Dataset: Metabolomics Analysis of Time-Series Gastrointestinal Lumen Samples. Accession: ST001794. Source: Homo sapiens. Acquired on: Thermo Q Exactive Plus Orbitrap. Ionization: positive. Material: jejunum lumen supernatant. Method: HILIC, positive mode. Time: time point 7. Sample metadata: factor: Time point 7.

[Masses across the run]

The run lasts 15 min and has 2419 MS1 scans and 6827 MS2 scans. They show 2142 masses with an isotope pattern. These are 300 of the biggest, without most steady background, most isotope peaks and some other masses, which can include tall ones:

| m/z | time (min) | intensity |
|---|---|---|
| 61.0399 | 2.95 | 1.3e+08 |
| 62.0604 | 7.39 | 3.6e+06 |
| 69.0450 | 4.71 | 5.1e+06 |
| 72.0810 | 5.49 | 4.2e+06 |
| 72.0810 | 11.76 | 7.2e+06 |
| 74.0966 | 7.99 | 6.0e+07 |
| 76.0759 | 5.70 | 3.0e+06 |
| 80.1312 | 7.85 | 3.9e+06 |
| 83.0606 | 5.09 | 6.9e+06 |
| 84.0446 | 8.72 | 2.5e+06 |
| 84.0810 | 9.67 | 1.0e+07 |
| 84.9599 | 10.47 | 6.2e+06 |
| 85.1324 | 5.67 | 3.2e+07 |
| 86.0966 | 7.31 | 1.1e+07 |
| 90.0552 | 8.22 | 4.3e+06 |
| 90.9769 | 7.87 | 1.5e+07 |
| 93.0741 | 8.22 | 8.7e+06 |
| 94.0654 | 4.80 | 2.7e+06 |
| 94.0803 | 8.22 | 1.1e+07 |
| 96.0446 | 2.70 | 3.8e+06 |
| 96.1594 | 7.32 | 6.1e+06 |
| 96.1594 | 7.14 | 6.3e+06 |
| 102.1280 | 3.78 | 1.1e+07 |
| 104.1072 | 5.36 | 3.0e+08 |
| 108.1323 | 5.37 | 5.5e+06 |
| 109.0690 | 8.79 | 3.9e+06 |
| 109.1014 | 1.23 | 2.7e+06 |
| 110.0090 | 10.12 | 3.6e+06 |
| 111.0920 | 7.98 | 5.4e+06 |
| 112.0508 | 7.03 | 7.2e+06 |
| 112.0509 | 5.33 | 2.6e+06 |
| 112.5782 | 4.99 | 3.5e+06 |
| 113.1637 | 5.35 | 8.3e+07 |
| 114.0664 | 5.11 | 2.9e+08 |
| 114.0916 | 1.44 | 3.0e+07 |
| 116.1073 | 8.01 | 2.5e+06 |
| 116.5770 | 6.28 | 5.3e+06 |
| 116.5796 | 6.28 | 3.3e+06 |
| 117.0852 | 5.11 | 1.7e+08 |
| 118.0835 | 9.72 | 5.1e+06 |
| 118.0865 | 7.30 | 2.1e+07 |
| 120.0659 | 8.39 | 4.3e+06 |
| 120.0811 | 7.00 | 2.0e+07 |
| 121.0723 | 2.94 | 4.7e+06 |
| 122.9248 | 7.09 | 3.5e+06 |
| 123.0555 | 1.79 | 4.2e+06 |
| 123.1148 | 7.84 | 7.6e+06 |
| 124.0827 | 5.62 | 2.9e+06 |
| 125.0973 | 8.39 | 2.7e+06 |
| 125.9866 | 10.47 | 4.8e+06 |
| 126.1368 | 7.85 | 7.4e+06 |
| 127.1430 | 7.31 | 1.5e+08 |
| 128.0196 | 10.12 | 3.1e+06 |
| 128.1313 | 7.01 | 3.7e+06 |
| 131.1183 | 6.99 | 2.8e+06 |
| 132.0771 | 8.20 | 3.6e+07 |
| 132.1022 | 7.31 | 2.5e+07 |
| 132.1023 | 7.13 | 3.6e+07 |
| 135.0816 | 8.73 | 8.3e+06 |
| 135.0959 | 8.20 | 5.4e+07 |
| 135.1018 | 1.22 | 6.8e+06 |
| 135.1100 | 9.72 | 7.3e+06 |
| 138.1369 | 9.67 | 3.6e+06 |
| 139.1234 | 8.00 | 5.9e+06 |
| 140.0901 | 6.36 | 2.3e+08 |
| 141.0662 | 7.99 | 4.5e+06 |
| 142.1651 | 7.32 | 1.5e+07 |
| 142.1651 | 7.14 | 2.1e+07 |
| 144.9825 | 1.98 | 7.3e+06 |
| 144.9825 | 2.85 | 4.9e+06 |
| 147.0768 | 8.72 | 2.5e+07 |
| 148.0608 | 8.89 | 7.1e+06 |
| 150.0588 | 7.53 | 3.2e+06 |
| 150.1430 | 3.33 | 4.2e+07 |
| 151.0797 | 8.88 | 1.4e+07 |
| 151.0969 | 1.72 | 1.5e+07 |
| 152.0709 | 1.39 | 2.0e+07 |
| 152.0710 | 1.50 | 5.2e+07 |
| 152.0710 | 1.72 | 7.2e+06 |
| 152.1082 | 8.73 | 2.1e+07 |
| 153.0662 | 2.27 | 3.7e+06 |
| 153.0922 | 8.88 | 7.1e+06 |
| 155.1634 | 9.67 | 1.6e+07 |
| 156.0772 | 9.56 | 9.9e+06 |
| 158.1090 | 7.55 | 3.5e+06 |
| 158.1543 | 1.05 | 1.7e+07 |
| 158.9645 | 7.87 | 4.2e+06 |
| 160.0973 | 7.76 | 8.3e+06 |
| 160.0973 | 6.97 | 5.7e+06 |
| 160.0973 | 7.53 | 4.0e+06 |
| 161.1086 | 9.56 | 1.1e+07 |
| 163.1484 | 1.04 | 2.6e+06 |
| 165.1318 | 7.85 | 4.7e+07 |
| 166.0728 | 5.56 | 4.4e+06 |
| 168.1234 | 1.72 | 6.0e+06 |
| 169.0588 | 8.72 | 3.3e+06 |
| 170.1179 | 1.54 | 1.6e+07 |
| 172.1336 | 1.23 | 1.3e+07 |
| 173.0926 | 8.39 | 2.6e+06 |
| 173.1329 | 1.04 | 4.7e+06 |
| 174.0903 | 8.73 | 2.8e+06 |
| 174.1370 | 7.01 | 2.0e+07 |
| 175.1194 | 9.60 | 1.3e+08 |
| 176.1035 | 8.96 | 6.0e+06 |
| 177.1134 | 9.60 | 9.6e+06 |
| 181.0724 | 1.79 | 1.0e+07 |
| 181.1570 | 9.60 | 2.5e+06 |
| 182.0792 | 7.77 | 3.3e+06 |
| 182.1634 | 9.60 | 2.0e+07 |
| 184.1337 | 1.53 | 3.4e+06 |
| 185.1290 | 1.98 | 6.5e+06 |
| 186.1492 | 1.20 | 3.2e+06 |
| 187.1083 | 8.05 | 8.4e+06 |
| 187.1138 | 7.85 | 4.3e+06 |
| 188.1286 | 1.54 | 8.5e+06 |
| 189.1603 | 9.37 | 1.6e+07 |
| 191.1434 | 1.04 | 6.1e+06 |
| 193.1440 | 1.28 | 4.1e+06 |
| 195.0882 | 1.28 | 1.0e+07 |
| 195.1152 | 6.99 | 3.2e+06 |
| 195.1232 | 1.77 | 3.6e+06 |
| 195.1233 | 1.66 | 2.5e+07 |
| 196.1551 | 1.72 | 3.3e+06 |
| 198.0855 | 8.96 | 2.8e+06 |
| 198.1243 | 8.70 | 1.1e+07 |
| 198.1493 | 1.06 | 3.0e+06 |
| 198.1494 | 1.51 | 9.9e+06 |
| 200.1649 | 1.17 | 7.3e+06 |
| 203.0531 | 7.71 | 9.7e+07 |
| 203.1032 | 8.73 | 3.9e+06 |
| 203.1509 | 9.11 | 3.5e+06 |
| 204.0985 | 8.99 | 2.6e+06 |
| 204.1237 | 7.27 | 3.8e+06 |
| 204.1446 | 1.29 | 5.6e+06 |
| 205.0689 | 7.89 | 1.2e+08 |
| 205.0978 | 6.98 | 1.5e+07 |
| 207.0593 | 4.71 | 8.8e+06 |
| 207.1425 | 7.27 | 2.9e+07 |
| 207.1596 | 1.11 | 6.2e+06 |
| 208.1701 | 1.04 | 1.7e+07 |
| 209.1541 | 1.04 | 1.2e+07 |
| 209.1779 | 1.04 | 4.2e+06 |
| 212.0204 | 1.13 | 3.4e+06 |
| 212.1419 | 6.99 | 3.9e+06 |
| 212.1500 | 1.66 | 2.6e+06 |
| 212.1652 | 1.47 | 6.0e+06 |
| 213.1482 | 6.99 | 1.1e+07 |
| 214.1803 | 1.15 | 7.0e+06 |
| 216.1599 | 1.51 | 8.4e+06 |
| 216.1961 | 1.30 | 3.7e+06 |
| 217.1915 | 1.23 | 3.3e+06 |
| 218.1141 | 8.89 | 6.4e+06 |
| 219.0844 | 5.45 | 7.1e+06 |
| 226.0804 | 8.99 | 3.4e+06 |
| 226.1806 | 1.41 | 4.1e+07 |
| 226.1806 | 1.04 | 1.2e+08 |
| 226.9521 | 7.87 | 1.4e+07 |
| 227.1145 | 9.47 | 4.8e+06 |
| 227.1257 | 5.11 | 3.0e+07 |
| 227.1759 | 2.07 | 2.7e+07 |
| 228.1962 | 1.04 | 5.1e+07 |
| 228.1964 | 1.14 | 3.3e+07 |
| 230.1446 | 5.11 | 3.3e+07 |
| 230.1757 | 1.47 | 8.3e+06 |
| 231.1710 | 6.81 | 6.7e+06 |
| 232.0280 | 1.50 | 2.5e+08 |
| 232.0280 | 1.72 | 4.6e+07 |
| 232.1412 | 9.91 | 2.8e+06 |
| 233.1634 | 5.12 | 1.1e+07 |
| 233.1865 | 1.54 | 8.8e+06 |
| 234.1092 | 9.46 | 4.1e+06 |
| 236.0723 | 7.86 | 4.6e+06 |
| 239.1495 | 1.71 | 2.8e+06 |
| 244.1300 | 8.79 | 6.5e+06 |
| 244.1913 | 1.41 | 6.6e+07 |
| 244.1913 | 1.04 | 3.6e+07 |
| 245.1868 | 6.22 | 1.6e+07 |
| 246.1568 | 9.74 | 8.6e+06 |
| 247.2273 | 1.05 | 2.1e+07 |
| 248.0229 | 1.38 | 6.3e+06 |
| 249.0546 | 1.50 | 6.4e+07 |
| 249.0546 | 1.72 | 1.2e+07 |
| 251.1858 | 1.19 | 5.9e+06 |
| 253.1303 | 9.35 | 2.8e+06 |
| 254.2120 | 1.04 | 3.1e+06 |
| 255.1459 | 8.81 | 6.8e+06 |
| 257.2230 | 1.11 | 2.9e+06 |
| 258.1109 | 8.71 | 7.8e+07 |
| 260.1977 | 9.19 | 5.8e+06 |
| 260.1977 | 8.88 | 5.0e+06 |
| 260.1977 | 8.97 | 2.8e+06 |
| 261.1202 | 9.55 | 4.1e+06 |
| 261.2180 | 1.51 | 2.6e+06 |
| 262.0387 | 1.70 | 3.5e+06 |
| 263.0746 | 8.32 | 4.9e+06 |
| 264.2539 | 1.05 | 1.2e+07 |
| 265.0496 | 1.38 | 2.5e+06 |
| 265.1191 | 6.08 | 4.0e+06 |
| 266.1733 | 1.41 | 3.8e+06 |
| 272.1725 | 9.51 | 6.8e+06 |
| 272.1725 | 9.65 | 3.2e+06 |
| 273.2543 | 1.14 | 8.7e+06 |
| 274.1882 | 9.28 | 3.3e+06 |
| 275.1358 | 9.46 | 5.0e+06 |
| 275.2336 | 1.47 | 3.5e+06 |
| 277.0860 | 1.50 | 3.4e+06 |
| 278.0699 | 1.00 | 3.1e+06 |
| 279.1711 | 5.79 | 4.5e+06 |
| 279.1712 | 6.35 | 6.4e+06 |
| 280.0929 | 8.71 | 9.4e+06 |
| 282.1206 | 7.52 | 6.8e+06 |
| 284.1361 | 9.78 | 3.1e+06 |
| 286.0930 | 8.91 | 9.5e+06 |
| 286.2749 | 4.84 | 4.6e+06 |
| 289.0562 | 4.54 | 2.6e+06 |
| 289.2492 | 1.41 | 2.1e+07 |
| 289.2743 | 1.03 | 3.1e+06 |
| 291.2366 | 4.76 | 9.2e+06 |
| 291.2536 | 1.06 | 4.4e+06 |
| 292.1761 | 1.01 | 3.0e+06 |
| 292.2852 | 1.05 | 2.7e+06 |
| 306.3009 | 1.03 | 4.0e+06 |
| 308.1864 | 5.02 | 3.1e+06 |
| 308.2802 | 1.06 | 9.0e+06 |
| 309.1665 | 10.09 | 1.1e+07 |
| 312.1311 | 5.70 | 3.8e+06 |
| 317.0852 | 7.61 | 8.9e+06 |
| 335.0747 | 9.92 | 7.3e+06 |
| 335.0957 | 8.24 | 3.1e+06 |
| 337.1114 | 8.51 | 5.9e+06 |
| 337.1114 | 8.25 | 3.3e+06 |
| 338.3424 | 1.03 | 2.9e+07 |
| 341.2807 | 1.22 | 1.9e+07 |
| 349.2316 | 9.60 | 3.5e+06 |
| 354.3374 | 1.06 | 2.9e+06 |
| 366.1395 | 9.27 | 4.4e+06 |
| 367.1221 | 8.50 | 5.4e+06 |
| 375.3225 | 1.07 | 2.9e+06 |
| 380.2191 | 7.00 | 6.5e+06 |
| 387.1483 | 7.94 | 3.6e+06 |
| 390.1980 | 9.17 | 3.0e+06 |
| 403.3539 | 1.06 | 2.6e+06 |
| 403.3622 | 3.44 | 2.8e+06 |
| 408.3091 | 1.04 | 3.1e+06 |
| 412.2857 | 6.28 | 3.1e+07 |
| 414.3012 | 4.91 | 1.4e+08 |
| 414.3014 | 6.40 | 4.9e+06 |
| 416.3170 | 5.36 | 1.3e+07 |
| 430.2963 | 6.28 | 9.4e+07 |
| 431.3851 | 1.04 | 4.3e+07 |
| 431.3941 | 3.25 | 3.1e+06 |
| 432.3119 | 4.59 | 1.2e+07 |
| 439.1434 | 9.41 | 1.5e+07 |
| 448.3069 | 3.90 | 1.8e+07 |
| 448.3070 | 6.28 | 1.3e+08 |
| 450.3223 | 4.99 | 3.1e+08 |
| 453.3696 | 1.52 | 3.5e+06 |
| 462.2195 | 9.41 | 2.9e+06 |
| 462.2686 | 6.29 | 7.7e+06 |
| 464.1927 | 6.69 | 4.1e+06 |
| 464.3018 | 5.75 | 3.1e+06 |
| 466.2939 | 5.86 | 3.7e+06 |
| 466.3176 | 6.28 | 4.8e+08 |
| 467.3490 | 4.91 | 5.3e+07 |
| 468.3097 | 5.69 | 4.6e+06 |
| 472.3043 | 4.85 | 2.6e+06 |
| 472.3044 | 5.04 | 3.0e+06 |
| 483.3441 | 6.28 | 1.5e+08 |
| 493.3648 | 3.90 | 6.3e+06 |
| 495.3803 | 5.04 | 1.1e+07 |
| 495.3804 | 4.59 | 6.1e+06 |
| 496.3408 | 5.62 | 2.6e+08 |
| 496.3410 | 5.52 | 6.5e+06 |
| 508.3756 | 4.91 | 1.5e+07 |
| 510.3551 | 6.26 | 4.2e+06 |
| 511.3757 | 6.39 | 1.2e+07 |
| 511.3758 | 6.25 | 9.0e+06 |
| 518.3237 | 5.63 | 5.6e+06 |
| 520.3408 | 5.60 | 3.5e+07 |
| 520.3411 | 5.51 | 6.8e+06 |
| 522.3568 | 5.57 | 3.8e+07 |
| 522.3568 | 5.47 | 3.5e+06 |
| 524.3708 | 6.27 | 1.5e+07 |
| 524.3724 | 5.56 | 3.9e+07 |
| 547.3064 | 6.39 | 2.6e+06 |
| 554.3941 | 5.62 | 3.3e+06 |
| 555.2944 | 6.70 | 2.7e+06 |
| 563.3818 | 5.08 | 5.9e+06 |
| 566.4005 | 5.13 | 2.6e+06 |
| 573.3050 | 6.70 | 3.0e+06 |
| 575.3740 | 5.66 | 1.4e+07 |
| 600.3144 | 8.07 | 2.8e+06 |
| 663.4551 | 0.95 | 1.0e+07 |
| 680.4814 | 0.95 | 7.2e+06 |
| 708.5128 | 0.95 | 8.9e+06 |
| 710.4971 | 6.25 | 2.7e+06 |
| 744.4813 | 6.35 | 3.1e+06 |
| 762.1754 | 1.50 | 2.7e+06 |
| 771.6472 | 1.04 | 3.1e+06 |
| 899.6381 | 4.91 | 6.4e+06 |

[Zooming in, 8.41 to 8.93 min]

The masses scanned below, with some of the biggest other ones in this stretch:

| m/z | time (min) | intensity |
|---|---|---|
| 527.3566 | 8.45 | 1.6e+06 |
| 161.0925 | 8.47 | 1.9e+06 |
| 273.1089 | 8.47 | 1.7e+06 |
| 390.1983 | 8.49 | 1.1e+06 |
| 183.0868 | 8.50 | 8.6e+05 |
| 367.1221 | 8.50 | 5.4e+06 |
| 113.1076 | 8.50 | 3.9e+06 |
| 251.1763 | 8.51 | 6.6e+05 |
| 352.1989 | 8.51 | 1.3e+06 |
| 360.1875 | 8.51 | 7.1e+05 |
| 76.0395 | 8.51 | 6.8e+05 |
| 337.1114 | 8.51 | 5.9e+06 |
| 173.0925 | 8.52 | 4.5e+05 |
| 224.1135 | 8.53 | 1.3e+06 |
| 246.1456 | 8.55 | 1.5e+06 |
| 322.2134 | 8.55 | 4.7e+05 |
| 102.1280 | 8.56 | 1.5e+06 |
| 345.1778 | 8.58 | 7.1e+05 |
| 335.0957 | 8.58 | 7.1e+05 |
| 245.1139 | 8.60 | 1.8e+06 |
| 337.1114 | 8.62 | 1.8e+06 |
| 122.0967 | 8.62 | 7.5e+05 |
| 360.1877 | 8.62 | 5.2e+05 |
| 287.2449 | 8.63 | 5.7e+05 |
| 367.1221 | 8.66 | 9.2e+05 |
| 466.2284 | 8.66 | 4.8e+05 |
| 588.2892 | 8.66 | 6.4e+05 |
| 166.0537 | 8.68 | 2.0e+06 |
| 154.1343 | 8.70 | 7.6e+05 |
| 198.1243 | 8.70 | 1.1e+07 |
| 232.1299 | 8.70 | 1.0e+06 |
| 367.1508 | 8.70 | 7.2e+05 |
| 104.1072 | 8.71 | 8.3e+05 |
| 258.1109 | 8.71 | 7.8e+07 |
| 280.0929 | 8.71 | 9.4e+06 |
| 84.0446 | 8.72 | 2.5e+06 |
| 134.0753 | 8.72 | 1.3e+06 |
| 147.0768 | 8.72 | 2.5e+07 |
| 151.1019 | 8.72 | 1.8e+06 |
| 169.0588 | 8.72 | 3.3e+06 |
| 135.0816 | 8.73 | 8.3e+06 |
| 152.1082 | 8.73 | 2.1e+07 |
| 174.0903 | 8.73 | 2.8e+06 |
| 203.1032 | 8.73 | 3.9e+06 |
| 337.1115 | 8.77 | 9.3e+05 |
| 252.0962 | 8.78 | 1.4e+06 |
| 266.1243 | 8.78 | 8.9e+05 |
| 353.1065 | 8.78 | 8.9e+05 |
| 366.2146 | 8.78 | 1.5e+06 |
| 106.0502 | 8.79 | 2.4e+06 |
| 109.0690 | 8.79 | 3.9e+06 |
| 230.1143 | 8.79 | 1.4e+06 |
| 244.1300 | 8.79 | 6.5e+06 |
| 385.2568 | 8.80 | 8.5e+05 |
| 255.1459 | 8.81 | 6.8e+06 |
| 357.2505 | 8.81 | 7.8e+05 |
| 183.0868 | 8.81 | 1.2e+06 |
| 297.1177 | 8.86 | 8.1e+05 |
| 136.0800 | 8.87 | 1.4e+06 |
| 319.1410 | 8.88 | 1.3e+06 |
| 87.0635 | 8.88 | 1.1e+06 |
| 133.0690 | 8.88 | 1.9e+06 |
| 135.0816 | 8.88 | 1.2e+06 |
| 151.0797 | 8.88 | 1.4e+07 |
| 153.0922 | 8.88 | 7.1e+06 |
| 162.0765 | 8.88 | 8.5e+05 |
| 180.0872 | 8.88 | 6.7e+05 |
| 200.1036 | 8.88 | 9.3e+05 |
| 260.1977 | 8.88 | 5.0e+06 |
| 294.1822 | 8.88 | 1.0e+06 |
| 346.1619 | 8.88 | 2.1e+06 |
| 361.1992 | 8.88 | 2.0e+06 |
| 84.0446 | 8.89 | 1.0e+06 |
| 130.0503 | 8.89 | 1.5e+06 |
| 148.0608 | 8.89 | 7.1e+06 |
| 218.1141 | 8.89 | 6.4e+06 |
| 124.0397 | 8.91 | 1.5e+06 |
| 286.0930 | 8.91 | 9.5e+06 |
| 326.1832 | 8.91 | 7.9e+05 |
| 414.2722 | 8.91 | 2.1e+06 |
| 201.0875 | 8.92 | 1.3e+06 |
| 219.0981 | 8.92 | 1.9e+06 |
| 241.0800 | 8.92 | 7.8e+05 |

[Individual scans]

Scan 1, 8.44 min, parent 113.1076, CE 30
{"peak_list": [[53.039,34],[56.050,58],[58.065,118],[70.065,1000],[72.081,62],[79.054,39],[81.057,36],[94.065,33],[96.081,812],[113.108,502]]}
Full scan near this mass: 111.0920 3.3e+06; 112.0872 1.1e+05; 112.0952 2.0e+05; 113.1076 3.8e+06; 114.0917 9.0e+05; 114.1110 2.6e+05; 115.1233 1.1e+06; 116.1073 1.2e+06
The ion is C6H13N2+.
Peak formulas, by exact mass:
- 56.050: C3H6N+ (C3H7N lost)
- 58.065: C3H8N+ (C3H5N lost)
- 70.065: C4H8N+ (C2H5N lost)
- 72.081: C4H10N+ (C2H3N lost)
- 96.081: C6H10N+ (NH3 lost)
- 113.108: C6H13N2+ (precursor)

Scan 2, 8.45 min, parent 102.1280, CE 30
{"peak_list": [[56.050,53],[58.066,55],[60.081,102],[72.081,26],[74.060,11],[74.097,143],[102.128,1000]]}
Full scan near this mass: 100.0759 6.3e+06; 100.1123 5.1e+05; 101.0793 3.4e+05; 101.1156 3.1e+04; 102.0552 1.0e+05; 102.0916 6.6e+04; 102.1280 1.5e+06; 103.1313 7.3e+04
The ion is C6H16N+.
Peak formulas, by exact mass:
- 58.066: C3H8N+ (C3H8 lost)
- 60.081: C3H10N+ (C3H6 lost)
- 72.081: C4H10N+ (C2H6 lost)
- 74.097: C4H12N+ (C2H4 lost)
- 102.128: C6H16N+ (precursor)

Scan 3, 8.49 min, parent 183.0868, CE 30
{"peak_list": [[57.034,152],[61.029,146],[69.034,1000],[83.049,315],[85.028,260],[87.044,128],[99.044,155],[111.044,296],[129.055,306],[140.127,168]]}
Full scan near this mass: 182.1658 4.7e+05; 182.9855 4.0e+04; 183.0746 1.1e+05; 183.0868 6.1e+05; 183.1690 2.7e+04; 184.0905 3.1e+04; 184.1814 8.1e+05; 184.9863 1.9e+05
Level 3: C6H14O6 | [M+H]+ | Mannitol or isomer | OCC(O)C(O)C(O)C(O)CO Stereochemistry is not determined.
Peak formulas, by exact mass:
- 57.034: C3H5O+
- 61.029: C2H5O2+
- 69.034: C4H5O+
- 83.049: C5H7O+
- 85.028: C4H5O2+
- 87.044: C4H7O2+
- 99.044: C5H7O2+
- 111.044: C6H7O2+
- 129.055: C6H9O3+ (3 H2O lost)

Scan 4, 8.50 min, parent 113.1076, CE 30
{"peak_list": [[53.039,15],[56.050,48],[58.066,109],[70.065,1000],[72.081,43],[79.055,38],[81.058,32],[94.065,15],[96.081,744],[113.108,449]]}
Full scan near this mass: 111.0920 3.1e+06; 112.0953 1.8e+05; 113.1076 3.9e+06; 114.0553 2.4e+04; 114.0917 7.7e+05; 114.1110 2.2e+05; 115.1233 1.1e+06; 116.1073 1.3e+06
The ion is C6H13N2+.
Peak formulas, by exact mass:
- 56.050: C3H6N+ (C3H7N lost)
- 58.066: C3H8N+ (C3H5N lost)
- 70.065: C4H8N+ (C2H5N lost)
- 72.081: C4H10N+ (C2H3N lost)
- 96.081: C6H10N+ (NH3 lost)
- 113.108: C6H13N2+ (precursor)

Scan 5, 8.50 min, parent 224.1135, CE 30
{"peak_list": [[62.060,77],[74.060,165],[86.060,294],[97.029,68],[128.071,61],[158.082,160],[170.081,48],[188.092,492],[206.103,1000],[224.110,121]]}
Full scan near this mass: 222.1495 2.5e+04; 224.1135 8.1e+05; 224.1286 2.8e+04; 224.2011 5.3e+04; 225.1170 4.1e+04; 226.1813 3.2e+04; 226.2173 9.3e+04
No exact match. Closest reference: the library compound, CC(NC(C=O)C(O)C(O)C(O)CO)C(O)O ([M+H]+ 254.1234), shifted by -30.0106 (-CH2O). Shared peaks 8, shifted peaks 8. So [M+H]+ of C8H17NO6. Treat the relationship as a lead only.
Peak formulas, by exact mass:
- 62.060: C2H8NO+
- 74.060: C3H8NO+
- 86.060: C4H8NO+
- 97.029: C5H5O2+
- 128.071: C6H10NO2+
- 158.082: C7H12NO3+
- 170.081: C8H12NO3+ (3 H2O lost)
- 188.092: C8H14NO4+ (2 H2O lost)
- 206.103: C8H16NO5+ (H2O lost)

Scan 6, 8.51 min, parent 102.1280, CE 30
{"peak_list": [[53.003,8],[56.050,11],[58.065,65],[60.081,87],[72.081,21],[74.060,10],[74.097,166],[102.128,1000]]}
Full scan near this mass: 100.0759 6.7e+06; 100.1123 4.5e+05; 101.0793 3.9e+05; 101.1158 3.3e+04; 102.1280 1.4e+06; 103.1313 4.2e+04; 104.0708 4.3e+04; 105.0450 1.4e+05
The ion is C6H16N+. Likely class: Organonitrogen compounds.
Peak formulas, by exact mass:
- 58.065: C3H8N+ (C3H8 lost)
- 60.081: C3H10N+ (C3H6 lost)
- 72.081: C4H10N+ (C2H6 lost)
- 74.097: C4H12N+ (C2H4 lost)
- 102.128: C6H16N+ (precursor)

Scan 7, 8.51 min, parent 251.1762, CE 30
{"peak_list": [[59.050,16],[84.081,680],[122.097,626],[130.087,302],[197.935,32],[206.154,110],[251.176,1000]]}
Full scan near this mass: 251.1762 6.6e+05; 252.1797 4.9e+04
The ion is C14H23N2O2+. Likely class: Carboxylic acids and derivatives.
Peak formulas, by exact mass:
- 84.081: C5H10N+
- 122.097: C8H12N+
- 130.087: C6H12NO2+
- 206.154: C13H20NO+ (CH3NO lost)
- 251.176: C14H23N2O2+ (precursor)
Candidates, with the chance of each:
- 2-amino-6-(5-ethyl-2-methylpyridin-1-ium-1-yl)hexanoic acid, CCc1ccc(C)[n+](CCCCC(N)C(=O)O)c1 as [M]+, p=0.34
- 6-amino-2-(2-phenylethylamino)hexanoic acid, NCCCCC(NCCc1ccccc1)C(=O)O as [M+H]+, p=0.04
- something else, p=0.62

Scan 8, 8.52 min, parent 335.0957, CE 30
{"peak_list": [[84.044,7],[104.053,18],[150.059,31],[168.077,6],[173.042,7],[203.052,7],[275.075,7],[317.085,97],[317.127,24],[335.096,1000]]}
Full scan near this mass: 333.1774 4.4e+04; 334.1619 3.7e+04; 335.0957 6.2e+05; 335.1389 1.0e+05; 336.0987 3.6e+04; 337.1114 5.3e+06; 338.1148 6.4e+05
Ion C11H20NaO10+, likely [M+Na]+ of C11H20O10; structure open.
Peak formulas, by exact mass:
- 173.042: C5H10NaO5+
- 203.052: C6H12NaO6+
- 275.075: C9H16NaO8+ (C2H4O2 lost)
- 317.085: C11H18NaO9+ (H2O lost)
- 335.096: C11H20NaO10+ (precursor)

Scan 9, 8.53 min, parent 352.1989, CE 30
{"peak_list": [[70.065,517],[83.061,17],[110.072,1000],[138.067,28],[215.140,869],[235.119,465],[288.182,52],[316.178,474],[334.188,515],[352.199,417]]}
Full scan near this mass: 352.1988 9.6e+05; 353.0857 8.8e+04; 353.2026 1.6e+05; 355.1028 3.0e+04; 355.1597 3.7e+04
[M+H]+ of C16H25N5O4; a weak lead is CC(C)C(NC(=O)C1CCCN1C(=O)C(N)Cc1cnc[nH]1)C(=O)O or something close to it.
Peak formulas, by exact mass:
- 70.065: C4H8N+
- 110.072: C5H8N3+
- 215.140: C10H19N2O3+
- 235.119: C11H15N4O2+
- 288.182: C15H22N5O+ (CH2O2 + H2O lost)
- 316.178: C16H22N5O2+ (2 H2O lost)
- 334.188: C16H24N5O3+ (H2O lost)
- 352.199: C16H26N5O4+ (precursor)
Candidates for C16H25N5O4 [M+H]+, with the chance of each:
- CC(C)C(NC(=O)C1CCCN1C(=O)C(N)Cc1cnc[nH]1)C(=O)O, p=0.35
- CC(C)C(NC(=O)C(Cc1cnc[nH]1)NC(=O)C1CCCN1)C(=O)O, p=0.08
- something else, p=0.57

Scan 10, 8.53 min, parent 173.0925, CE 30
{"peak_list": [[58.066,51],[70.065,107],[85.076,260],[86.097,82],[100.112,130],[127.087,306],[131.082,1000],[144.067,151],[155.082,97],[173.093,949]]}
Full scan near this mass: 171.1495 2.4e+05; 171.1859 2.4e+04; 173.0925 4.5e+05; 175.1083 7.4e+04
The ion is C7H13N2O3+. Likely class: Carboxylic acids and derivatives.
Peak formulas, by exact mass:
- 58.066: C3H8N+
- 70.065: C4H8N+
- 85.076: C4H9N2+ (C3H4O3 lost)
- 86.097: C5H12N+ (C2HNO3 lost)
- 127.087: C6H11N2O+ (CH2O2 lost)
- 131.082: C5H11N2O2+ (C2H2O lost)
- 144.067: C6H10NO3+ (CH3N lost)
- 155.082: C7H11N2O2+ (H2O lost)
- 173.093: C7H13N2O3+ (precursor)

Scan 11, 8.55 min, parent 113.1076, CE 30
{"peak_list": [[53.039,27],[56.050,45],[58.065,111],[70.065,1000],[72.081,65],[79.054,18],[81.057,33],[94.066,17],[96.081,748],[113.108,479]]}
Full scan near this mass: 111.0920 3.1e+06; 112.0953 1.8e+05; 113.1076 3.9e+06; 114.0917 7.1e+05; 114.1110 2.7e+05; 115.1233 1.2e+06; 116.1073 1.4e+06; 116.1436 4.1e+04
The ion is C6H13N2+.
Peak formulas, by exact mass:
- 56.050: C3H6N+ (C3H7N lost)
- 58.065: C3H8N+ (C3H5N lost)
- 70.065: C4H8N+ (C2H5N lost)
- 72.081: C4H10N+ (C2H3N lost)
- 96.081: C6H10N+ (NH3 lost)
- 113.108: C6H13N2+ (precursor)

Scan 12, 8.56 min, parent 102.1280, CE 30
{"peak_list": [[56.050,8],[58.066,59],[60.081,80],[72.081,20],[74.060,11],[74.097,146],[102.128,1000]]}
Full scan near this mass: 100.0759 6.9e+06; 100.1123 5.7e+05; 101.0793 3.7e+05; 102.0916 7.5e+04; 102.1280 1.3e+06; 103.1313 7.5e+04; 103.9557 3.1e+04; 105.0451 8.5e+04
The ion is C6H16N+. Likely class: Organonitrogen compounds.
Peak formulas, by exact mass:
- 58.066: C3H8N+ (C3H8 lost)
- 60.081: C3H10N+ (C3H6 lost)
- 72.081: C4H10N+ (C2H6 lost)
- 74.097: C4H12N+ (C2H4 lost)
- 102.128: C6H16N+ (precursor)

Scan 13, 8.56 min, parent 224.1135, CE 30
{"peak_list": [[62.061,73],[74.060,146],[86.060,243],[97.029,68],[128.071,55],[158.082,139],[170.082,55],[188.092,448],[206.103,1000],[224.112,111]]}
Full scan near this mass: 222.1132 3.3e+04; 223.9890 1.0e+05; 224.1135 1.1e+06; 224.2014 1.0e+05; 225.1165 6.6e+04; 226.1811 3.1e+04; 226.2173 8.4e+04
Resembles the [M+H]+ spectrum of a known compound (CC(NC(C=O)C(O)C(O)C(O)CO)C(O)O, m/z 254.1234); the precursor differs by -CH2O. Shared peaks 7, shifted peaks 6. Ion C8H18NO6+, neutral C8H17NO6. Treat the relationship as a lead only.
Peak formulas, by exact mass:
- 62.061: C2H8NO+
- 74.060: C3H8NO+
- 86.060: C4H8NO+
- 97.029: C5H5O2+
- 128.071: C6H10NO2+
- 158.082: C7H12NO3+
- 170.082: C8H12NO3+ (3 H2O lost)
- 188.092: C8H14NO4+ (2 H2O lost)
- 206.103: C8H16NO5+ (H2O lost)
- 224.112: C8H18NO6+ (precursor)

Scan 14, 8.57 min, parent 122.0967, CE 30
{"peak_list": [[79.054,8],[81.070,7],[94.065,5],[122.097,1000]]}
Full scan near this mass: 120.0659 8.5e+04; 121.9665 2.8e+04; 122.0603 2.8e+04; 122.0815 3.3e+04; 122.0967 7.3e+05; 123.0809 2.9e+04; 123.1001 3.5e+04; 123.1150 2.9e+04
The ion is C8H12N+.
Peak formulas, by exact mass:
- 79.054: C6H7+ (C2H5N lost)
- 81.070: C6H9+ (C2H3N lost)
- 94.065: C6H8N+ (C2H4 lost)
- 122.097: C8H12N+ (precursor)

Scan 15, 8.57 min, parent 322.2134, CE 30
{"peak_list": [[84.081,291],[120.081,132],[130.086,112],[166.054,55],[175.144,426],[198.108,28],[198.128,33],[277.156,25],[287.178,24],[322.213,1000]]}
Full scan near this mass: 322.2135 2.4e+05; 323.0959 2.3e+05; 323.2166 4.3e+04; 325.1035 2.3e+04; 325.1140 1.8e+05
Ion C17H28N3O3+, likely [M+H]+ of C17H27N3O3; structure open.
Peak formulas, by exact mass:
- 84.081: C5H10N+
- 120.081: C8H10N+
- 130.086: C6H12NO2+
- 166.054: C11H6N2+•
- 175.144: C8H19N2O2+
- 198.128: C14H16N+
- 277.156: C15H21N2O3+ (C2H7N lost)
- 322.213: C17H28N3O3+ (precursor)

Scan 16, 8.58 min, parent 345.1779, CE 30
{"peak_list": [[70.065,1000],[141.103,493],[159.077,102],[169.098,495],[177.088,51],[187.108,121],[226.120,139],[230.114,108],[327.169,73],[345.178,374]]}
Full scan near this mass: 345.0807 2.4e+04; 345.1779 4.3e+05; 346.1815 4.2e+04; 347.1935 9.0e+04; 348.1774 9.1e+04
Ion C14H25N4O6+, likely [M+H]+ of C14H24N4O6; structure open. Likely class: Polypeptides.
Peak formulas, by exact mass:
- 70.065: C4H8N+
- 141.103: C7H13N2O+
- 159.077: C6H11N2O3+
- 169.098: C8H13N2O2+
- 177.088: C6H13N2O4+
- 187.108: C8H15N2O3+
- 226.120: C10H16N3O3+
- 230.114: C9H16N3O4+
- 345.178: C14H25N4O6+ (precursor)
Candidates for C14H24N4O6 [M+H]+, with the chance of each:
- CC(NC(=O)C1CCCN1)C(=O)NCC(=O)NC(C(=O)O)C(C)O (in silico), p=0.17
- something else, p=0.83

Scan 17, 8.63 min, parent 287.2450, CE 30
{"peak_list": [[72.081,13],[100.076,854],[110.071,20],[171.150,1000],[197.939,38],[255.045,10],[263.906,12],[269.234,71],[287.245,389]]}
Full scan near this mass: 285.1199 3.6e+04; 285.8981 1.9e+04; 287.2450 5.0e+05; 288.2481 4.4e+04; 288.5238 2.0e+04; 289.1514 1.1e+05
[M+H]+ of C14H30N4O2, probably N1,N12-Diacetylspermine, CC(=O)NCCCNCCCCNCCCNC(C)=O. Likely class: Carboximidic acids and derivatives.
Peak formulas, by exact mass:
- 100.076: C5H10NO+
- 171.150: C9H19N2O+
- 269.234: C14H29N4O+ (H2O lost)
- 287.245: C14H31N4O2+ (precursor)
Candidates for C14H30N4O2 [M+H]+, with the chance of each:
- N1,N12-Diacetylspermine, CC(=O)NCCCNCCCCNCCCNC(C)=O, p=0.73
- something else, p=0.27

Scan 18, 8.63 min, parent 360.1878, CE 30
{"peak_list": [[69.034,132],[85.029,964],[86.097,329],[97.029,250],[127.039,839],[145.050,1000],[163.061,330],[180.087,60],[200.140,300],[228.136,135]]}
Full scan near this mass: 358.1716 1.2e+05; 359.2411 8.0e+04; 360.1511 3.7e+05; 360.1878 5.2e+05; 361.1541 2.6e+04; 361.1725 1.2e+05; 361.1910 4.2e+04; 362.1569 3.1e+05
The ion is C13H30NO10+.
Peak formulas, by exact mass:
- 69.034: C4H5O+
- 85.029: C4H5O2+
- 97.029: C5H5O2+
- 127.039: C6H7O3+
- 145.050: C6H9O4+
- 163.061: C6H11O5+
- 180.087: C6H14NO5+

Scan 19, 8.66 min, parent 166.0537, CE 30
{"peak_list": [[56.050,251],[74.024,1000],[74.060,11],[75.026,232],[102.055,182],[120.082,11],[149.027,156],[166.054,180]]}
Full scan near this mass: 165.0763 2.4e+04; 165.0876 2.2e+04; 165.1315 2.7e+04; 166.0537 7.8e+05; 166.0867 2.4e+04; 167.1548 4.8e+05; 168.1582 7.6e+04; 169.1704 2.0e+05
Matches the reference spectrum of Methionine sulfoxide. Formula C5H11NO3S, ion [M+H]+, structure C(=O)(O)C(N)CCS(C)=O. A positional isomer or stereoisomer could give the same spectrum. Compound class: Organic acids and derivatives / Carboxylic acids and derivatives.
Peak formulas, by exact mass:
- 56.050: C3H6N+
- 74.024: C2H4NO2+ (C3H8OS lost)
- 74.060: C3H8NO+ (C2H4O2S lost)
- 102.055: C4H8NO2+ (CH4OS lost)
- 149.027: C5H9O3S+ (NH3 lost)
- 166.054: C5H12NO3S+ (precursor)

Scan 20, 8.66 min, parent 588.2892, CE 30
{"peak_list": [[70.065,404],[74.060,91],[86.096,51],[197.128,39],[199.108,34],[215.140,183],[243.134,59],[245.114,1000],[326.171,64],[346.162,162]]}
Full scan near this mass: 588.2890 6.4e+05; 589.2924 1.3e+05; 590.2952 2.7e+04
Ion C25H42N5O11+, likely [M+H]+ of C25H41N5O11; structure open.
Peak formulas, by exact mass:
- 70.065: C4H8N+
- 74.060: C3H8NO+
- 86.096: C5H12N+
- 215.140: C10H19N2O3+
- 243.134: C11H19N2O4+
- 245.114: C10H17N2O5+
- 326.171: C15H24N3O5+
- 346.162: C14H24N3O7+
Candidates for C25H41N5O11 [M+H]+, with the chance of each:
- CCC(C)C(NC(=O)C(N)CCC(=O)O)C(=O)NC(C(=O)N1CCCC1C(=O)NC(CCC(=O)O)C(=O)O)C(C)O (in silico), p=0.14
- CC(C)CC(NC(=O)C(N)CCC(=O)O)C(=O)NC(C(=O)N1CCCC1C(=O)NC(CCC(=O)O)C(=O)O)C(C)O (in silico), p=0.04
- something else, p=0.82

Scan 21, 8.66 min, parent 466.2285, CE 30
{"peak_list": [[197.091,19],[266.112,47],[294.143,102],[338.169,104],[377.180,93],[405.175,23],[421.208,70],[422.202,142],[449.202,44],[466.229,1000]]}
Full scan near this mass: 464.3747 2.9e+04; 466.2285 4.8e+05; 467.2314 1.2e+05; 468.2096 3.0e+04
Ion C19H33N5NaO7+, likely [M+Na]+ of C19H33N5O7; structure open.
Peak formulas, by exact mass:
- 197.091: C7H11N5O2+•
- 266.112: C10H17N3NaO4+
- 294.143: C12H21N3NaO4+
- 338.169: C14H25N3NaO5+
- 377.180: C16H26N4NaO5+ (C3H7NO2 lost)
- 405.175: C17H26N4NaO6+ (C2H7NO lost)
- 422.202: C17H29N5NaO6+ (C2H4O lost)
- 449.202: C19H30N4NaO7+ (NH3 lost)
- 466.229: C19H33N5NaO7+ (precursor)

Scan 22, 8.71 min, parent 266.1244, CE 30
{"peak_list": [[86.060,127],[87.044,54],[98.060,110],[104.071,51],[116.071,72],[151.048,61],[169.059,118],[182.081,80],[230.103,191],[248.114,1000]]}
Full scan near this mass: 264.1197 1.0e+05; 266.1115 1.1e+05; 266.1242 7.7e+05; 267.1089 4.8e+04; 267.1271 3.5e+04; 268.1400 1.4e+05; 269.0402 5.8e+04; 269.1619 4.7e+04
Level 3: related to the [M+H]+ ion of a known compound, O=CC(NCC(O)CO)C(O)C(O)C(O)CO, with +C (+12.0000 Da). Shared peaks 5, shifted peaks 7. Likely C10H19NO7, observed as [M+H]+. Treat the relationship as a lead only.
Peak formulas, by exact mass:
- 86.060: C4H8NO+
- 98.060: C5H8NO+
- 104.071: C4H10NO2+
- 116.071: C5H10NO2+
- 182.081: C9H12NO3+
- 230.103: C10H16NO5+ (2 H2O lost)
- 248.114: C10H18NO6+ (H2O lost)

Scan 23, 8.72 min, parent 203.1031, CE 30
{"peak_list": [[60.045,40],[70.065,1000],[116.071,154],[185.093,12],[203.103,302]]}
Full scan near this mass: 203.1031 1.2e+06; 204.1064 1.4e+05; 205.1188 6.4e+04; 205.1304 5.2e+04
Ion C8H15N2O4+, likely [M+H]+ of C8H14N2O4; structure open. Likely class: Carboxylic acids and derivatives.
Peak formulas, by exact mass:
- 60.045: C2H6NO+
- 70.065: C4H8N+
- 116.071: C5H10NO2+ (C3H5NO2 lost)
- 203.103: C8H15N2O4+ (precursor)

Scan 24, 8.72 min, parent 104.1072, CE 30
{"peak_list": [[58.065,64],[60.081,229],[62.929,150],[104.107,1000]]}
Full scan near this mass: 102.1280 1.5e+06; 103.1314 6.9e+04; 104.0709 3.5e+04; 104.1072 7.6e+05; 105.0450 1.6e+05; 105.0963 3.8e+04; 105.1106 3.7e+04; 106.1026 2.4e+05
The ion is C5H14NO+. Likely class: Organonitrogen compounds. Possibly formed in the source.
Peak formulas, by exact mass:
- 58.065: C3H8N+ (C2H6O lost)
- 60.081: C3H10N+ (C2H4O lost)
- 104.107: C5H14NO+ (precursor)

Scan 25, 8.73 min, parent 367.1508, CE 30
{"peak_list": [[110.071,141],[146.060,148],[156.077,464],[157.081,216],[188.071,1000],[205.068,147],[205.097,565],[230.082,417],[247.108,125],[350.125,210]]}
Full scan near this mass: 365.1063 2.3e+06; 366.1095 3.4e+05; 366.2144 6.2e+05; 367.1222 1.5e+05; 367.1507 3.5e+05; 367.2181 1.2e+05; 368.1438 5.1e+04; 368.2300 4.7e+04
Tentative composition C17H23N2O7+. This spectrum alone may not be enough to confirm it.
Peak formulas, by exact mass:
- 146.060: C9H8NO+
- 188.071: C11H10NO2+
- 205.097: C11H13N2O2+
- 230.082: C13H12NO3+
- 247.108: C13H15N2O3+
- 350.125: C17H20NO7+ (NH3 lost)

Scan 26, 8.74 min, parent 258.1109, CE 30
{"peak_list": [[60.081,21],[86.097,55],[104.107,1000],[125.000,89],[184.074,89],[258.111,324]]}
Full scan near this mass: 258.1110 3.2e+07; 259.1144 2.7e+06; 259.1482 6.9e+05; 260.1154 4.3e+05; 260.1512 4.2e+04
[M]+ of Glycero-3-phosphocholine (C8H21NO6P); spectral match. C[N+](C)(C)CCOP(=O)(O)OCC(O)CO. Compound class: Lipids and lipid-like molecules > Glycerophospholipids.
Peak formulas, by exact mass:
- 60.081: C3H10N+
- 86.097: C5H12N+
- 104.107: C5H14NO+
- 125.000: C2H6O4P+
- 184.074: C5H15NO4P+ (C3H6O2 lost)
- 258.111: C8H21NO6P+ (precursor)

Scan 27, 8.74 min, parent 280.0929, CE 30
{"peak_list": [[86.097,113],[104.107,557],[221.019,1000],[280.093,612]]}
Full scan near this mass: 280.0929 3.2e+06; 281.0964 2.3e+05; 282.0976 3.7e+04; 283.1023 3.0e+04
Glycero-3-phosphocholine, C[N+](C)(C)CCOP(=O)([O-])OCC(O)CO; C8H20NO6P, [M+Na]+. No standard was run.
Peak formulas, by exact mass:
- 86.097: C5H12N+
- 104.107: C5H14NO+ choline
- 221.019: C5H11NaO6P+ (C3H9N lost)
- 280.093: C8H20NNaO6P+ (precursor)
Candidates for C8H20NO6P [M+Na]+, with the chance of each:
- Glycero-3-phosphocholine, C[N+](C)(C)CCOP(=O)([O-])OCC(O)CO, p=0.98
- something else, p=0.02

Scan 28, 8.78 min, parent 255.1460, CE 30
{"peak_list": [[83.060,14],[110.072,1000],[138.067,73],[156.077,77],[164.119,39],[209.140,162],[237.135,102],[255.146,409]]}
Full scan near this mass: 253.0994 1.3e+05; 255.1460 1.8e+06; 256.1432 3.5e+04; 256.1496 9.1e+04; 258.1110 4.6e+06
Formula C11H18N4O3, ion [M+H]+. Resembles histidyl-dl-valine (CC(C)C(NC(=O)C(N)Cc1c[nH]cn1)C(=O)O) but not peak for peak; possibly an isomer.
Peak formulas, by exact mass:
- 83.060: C4H7N2+
- 110.072: C5H8N3+
- 138.067: C6H8N3O+
- 156.077: C6H10N3O2+ (C5H9NO lost)
- 164.119: C9H14N3+ (C2H5NO3 lost)
- 209.140: C10H17N4O+ (CH2O2 lost)
- 237.135: C11H17N4O2+ (H2O lost)
- 255.146: C11H19N4O3+ (precursor)

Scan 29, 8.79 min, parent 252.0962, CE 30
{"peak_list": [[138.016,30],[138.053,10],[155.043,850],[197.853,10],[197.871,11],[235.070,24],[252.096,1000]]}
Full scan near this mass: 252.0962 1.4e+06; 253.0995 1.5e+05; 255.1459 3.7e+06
[M+Na]+ of C9H15N3O4; probably prolylasparagine, NC(=O)CC(NC(=O)C1CCCN1)C(=O)O or a near isomer.
Peak formulas, by exact mass:
- 155.043: C4H8N2NaO3+ (C5H7NO lost)
- 252.096: C9H15N3NaO4+ (precursor)

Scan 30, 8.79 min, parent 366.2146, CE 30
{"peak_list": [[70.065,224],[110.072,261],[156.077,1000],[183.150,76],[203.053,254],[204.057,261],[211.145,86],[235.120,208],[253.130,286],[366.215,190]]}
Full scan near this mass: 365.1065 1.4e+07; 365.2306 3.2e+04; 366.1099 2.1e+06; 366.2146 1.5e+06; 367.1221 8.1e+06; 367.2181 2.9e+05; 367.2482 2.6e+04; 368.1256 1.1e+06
Ion C17H28N5O4+, likely [M+H]+ of C17H27N5O4; structure open.
Peak formulas, by exact mass:
- 70.065: C4H8N+
- 110.072: C5H8N3+
- 156.077: C6H10N3O2+
- 183.150: C10H19N2O+
- 211.145: C11H19N2O2+
- 235.120: C11H15N4O2+
- 253.130: C11H17N4O3+
- 366.215: C17H28N5O4+ (precursor)
Candidates for C17H27N5O4 [M+H]+, with the chance of each:
- CC(C)CC(N)C(=O)N1CCCC1C(=O)NC(Cc1cnc[nH]1)C(=O)O, p=0.49
- CCC(C)C(N)C(=O)N1CCCC1C(=O)NC(Cc1cnc[nH]1)C(=O)O, p=0.06
- something else, p=0.45

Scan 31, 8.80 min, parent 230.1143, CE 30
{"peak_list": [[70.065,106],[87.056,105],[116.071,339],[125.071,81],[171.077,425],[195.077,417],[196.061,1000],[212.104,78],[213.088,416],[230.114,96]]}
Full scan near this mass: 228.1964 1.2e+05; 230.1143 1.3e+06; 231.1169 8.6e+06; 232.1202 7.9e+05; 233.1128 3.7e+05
Elutes with scan 29, and together they fit one molecule, C9H15N3O4, as [M+Na]+ there and [M+H]+ here. From this scan alone: Neutral losses: NH3 to 213.088, H2O + NH3 to 195.077. Fragments with one fitting formula: 171.077 C7H11N2O3+, 125.071 C6H9N2O+, 116.071 C5H10NO2+, 87.056 C3H7N2O+, 70.065 C4H8N+. Formula: undetermined. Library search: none.

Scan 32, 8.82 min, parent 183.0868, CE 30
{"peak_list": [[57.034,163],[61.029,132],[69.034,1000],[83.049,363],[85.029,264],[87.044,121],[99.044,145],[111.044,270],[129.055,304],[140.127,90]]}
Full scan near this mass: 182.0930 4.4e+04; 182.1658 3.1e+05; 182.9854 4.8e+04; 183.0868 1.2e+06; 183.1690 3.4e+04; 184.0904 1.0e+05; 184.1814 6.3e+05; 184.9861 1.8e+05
[M+H]+ of C6H14O6. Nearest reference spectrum Mannitol, OCC(O)C(O)C(O)C(O)CO; the fit is partial, so an isomer is as likely.
Peak formulas, by exact mass:
- 57.034: C3H5O+
- 61.029: C2H5O2+
- 69.034: C4H5O+
- 83.049: C5H7O+
- 85.029: C4H5O2+
- 87.044: C4H7O2+
- 99.044: C5H7O2+
- 111.044: C6H7O2+
- 129.055: C6H9O3+ (3 H2O lost)

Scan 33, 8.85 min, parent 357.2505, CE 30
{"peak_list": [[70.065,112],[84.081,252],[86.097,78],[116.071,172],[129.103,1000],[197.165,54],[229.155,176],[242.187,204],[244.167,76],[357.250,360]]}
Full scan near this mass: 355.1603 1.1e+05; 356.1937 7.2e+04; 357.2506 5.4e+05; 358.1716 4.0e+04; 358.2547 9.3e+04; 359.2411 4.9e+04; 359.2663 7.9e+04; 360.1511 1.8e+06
[M+H]+ of C17H32N4O4; a weak lead is Lys-Leu-Pro, CC(C)CC(NC(=O)C(N)CCCCN)C(=O)N1CCCC1C(=O)O or something close to it. Likely class: Carboxylic acids and derivatives.
Peak formulas, by exact mass:
- 70.065: C4H8N+
- 84.081: C5H10N+
- 86.097: C5H12N+
- 116.071: C5H10NO2+
- 129.103: C6H13N2O+
- 197.165: C11H21N2O+
- 229.155: C11H21N2O3+
- 242.187: C12H24N3O2+
- 357.250: C17H33N4O4+ (precursor)
Candidates for C17H32N4O4 [M+H]+, with the chance of each:
- Lys-Leu-Pro, CC(C)CC(NC(=O)C(N)CCCCN)C(=O)N1CCCC1C(=O)O, p=0.22
- Lys-Ile-Pro, CCC(C)C(NC(=O)C(N)CCCCN)C(=O)N1CCCC1C(=O)O, p=0.15
- something else, p=0.63

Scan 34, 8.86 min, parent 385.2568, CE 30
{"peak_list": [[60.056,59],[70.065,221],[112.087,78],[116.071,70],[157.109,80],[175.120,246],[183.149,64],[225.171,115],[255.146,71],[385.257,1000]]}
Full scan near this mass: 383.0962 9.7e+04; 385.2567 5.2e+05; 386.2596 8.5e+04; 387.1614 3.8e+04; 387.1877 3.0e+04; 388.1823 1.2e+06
Level 3: C17H32N6O4 | [M+H]+ | CCC(C)C(N)C(=O)N1CCCC1C(=O)NC(CCCN=C(N)N)C(=O)O or isomer.
Peak formulas, by exact mass:
- 70.065: C4H8N+
- 112.087: C5H10N3+
- 116.071: C5H10NO2+
- 157.109: C6H13N4O+
- 175.120: C6H15N4O2+
- 183.149: C10H19N2O+
- 255.146: C11H19N4O3+
- 385.257: C17H33N6O4+ (precursor)

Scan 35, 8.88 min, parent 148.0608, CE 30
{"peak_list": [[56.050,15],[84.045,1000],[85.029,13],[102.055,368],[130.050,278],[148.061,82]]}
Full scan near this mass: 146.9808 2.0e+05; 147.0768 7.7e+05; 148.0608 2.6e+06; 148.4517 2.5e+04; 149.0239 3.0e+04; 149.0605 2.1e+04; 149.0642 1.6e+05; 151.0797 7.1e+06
[M+H]+, C5H9NO4, NC(CCC(=O)O)C(=O)O, glutamic acid [level 2]. Class: Organic acids and derivatives > Carboxylic acids and derivatives.
Peak formulas, by exact mass:
- 56.050: C3H6N+ (C2H4O4 lost)
- 84.045: C4H6NO+ (CH2O2 + H2O lost)
- 85.029: C4H5O2+ (CH5NO2 lost)
- 102.055: C4H8NO2+ (CH2O2 lost)
- 130.050: C5H8NO3+ (H2O lost)
- 148.061: C5H10NO4+ (precursor)

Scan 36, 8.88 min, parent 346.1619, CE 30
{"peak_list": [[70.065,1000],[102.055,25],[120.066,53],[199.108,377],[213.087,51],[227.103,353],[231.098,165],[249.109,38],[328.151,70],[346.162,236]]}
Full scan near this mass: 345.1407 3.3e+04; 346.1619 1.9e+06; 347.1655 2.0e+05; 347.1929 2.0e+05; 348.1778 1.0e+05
[M+H]+ of C14H23N3O7; a weak lead is Pro-Glu-Thr, CC(O)C(NC(=O)C(CCC(=O)O)NC(=O)C1CCCN1)C(=O)O or something close to it.
Peak formulas, by exact mass:
- 70.065: C4H8N+
- 120.066: C4H10NO3+
- 199.108: C9H15N2O3+
- 213.087: C9H13N2O4+
- 227.103: C10H15N2O4+
- 231.098: C9H15N2O5+
- 328.151: C14H22N3O6+ (H2O lost)
- 346.162: C14H24N3O7+ (precursor)

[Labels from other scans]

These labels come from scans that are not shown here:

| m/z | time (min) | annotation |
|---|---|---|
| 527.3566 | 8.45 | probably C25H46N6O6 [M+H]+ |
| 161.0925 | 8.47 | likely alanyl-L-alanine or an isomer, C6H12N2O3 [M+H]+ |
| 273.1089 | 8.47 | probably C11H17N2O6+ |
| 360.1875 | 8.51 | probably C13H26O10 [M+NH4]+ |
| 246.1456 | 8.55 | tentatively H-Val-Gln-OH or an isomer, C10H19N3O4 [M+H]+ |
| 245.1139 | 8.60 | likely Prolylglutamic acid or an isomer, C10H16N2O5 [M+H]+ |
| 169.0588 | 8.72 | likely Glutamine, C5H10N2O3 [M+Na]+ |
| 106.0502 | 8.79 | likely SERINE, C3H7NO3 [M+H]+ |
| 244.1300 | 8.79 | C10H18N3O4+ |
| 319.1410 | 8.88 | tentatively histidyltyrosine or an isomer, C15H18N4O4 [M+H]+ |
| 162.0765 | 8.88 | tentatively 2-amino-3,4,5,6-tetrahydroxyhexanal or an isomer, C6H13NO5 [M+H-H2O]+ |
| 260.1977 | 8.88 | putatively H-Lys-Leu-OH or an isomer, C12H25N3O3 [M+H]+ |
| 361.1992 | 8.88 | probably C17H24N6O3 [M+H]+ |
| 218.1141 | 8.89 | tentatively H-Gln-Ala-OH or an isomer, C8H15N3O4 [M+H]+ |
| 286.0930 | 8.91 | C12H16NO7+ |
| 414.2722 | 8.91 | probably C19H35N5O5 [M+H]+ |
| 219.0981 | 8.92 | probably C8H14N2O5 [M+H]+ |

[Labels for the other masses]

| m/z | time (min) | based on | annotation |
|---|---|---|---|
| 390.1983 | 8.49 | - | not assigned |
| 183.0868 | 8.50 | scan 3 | tentatively Mannitol or an isomer, C6H14O6 [M+H]+ |
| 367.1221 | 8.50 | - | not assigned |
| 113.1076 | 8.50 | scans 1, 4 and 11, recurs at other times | C6H13N2+ (perhaps background, or a peak's tail) |
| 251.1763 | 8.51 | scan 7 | C14H23N2O2+ |
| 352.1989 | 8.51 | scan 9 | tentatively CC(C)C(NC(=O)C1CCCN1C(=O)C(N)Cc1cnc[nH]1)C(=O)O or an isomer, C16H25N5O4 [M+H]+ |
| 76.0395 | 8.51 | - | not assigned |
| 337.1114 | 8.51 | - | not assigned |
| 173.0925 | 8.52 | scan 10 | C7H13N2O3+ |
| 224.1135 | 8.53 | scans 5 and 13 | probably C8H17NO6 [M+H]+ |
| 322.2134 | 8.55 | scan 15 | probably C17H27N3O3 [M+H]+ |
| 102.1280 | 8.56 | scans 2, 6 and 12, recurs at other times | C6H16N+ (perhaps background, or a peak's tail) |
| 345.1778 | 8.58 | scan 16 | probably C14H24N4O6 [M+H]+ |
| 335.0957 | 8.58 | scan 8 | probably C11H20O10 [M+Na]+ |
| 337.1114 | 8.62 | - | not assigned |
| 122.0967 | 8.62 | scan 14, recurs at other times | C8H12N+ (perhaps background, or a peak's tail) |
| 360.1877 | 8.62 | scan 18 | C13H30NO10+ |
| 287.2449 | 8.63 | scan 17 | likely N1,N12-Diacetylspermine, C14H30N4O2 [M+H]+ |
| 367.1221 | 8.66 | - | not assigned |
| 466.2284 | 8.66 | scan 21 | probably C19H33N5O7 [M+Na]+ |
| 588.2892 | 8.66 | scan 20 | probably C25H41N5O11 [M+H]+ |
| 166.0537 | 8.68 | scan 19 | putatively Methionine sulfoxide, C5H11NO3S [M+H]+ |
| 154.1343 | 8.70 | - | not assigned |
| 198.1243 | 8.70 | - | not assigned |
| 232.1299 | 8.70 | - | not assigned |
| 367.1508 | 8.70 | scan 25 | tentatively C17H23N2O7+ |
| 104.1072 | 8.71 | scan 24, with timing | C5H14NO+, probably an in-source fragment of the molecule that gives 258.1109 (putatively Glycero-3-phosphocholine) |
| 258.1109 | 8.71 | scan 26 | putatively Glycero-3-phosphocholine, C8H21NO6P [M]+ |
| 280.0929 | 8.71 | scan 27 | Glycero-3-phosphocholine, C8H20NO6P [M+Na]+ |
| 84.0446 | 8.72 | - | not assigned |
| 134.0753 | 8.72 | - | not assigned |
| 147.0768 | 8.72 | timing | probably [M+H]+ of the molecule that gives 169.0588 (likely Glutamine) |
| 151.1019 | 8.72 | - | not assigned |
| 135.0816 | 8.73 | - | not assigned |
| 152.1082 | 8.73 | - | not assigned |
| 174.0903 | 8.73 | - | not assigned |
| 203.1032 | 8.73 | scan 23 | probably C8H14N2O4 [M+H]+ |
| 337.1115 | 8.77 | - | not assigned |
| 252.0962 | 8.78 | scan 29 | likely prolylasparagine or an isomer, C9H15N3O4 [M+Na]+ |
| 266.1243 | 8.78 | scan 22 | probably C10H19NO7 [M+H]+ |
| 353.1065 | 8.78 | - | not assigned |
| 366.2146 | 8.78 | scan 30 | probably C17H27N5O4 [M+H]+ |
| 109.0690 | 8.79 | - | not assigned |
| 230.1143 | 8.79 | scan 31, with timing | probably [M+H]+ of the molecule that gives 252.0962 (likely prolylasparagine or an isomer) |
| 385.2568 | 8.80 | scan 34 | tentatively CCC(C)C(N)C(=O)N1CCCC1C(=O)NC(CCCN=C(N)N)C(=O)O or an isomer, C17H32N6O4 [M+H]+ |
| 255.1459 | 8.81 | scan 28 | tentatively histidyl-dl-valine or an isomer, C11H18N4O3 [M+H]+ |
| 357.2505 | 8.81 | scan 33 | tentatively Lys-Leu-Pro or an isomer, C17H32N4O4 [M+H]+ |
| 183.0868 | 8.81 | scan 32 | tentatively Mannitol or an isomer, C6H14O6 [M+H]+ |
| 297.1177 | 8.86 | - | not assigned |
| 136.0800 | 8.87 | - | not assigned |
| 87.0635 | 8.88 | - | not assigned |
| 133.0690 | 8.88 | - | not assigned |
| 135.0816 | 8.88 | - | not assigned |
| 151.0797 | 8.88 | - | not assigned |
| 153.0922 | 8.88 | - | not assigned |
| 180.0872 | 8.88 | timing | probably [M+H]+ of the molecule that gives 162.0765 (tentatively 2-amino-3,4,5,6-tetrahydroxyhexanal or an isomer) |
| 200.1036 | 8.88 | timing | probably [M+H-H2O]+ of the molecule that gives 218.1141 (tentatively H-Gln-Ala-OH or an isomer) |
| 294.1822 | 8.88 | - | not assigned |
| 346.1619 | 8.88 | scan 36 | tentatively Pro-Glu-Thr or an isomer, C14H23N3O7 [M+H]+ |
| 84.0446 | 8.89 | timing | probably an in-source fragment of the molecule that gives 148.0608 (putatively glutamic acid) |
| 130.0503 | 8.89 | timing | probably [M+H-H2O]+ of the molecule that gives 148.0608 (putatively glutamic acid) |
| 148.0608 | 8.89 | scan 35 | putatively glutamic acid, C5H9NO4 [M+H]+ |
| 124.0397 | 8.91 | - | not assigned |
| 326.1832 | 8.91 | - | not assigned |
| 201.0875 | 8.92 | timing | probably [M+H-H2O]+ of the molecule that gives 219.0981 (C8H14N2O5) |
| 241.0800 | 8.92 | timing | probably [M+Na]+ of the molecule that gives 219.0981 (C8H14N2O5) |

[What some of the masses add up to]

- At 8.71 min, 2 masses probably come from one molecule, putatively Glycero-3-phosphocholine (C8H21NO6P): 258.1109 [M]+ and 104.1072 fragment.
- At 8.72 min, 2 masses probably come from one molecule, likely Glutamine (C5H10N2O3): 169.0588 [M+Na]+ and 147.0768 [M+H]+.
- At 8.78 min, 2 masses probably come from one molecule, likely prolylasparagine or an isomer (C9H15N3O4): 252.0962 [M+Na]+ and 230.1143 [M+H]+.
- At 8.88 min, 2 masses probably come from one molecule, tentatively 2-amino-3,4,5,6-tetrahydroxyhexanal or an isomer (C6H13NO5): 162.0765 [M+H-H2O]+ and 180.0872 [M+H]+.
- At 8.89 min, 3 masses probably come from one molecule, putatively glutamic acid (C5H9NO4): 148.0608 [M+H]+, 130.0503 [M+H-H2O]+ and 84.0446 fragment.
- At 8.89 min, 2 masses probably come from one molecule, tentatively H-Gln-Ala-OH or an isomer (C8H15N3O4): 218.1141 [M+H]+ and 200.1036 [M+H-H2O]+.
- At 8.92 min, 3 masses probably come from one molecule, C8H14N2O5: 219.0981 [M+H]+, 241.0800 [M+Na]+ and 201.0875 [M+H-H2O]+.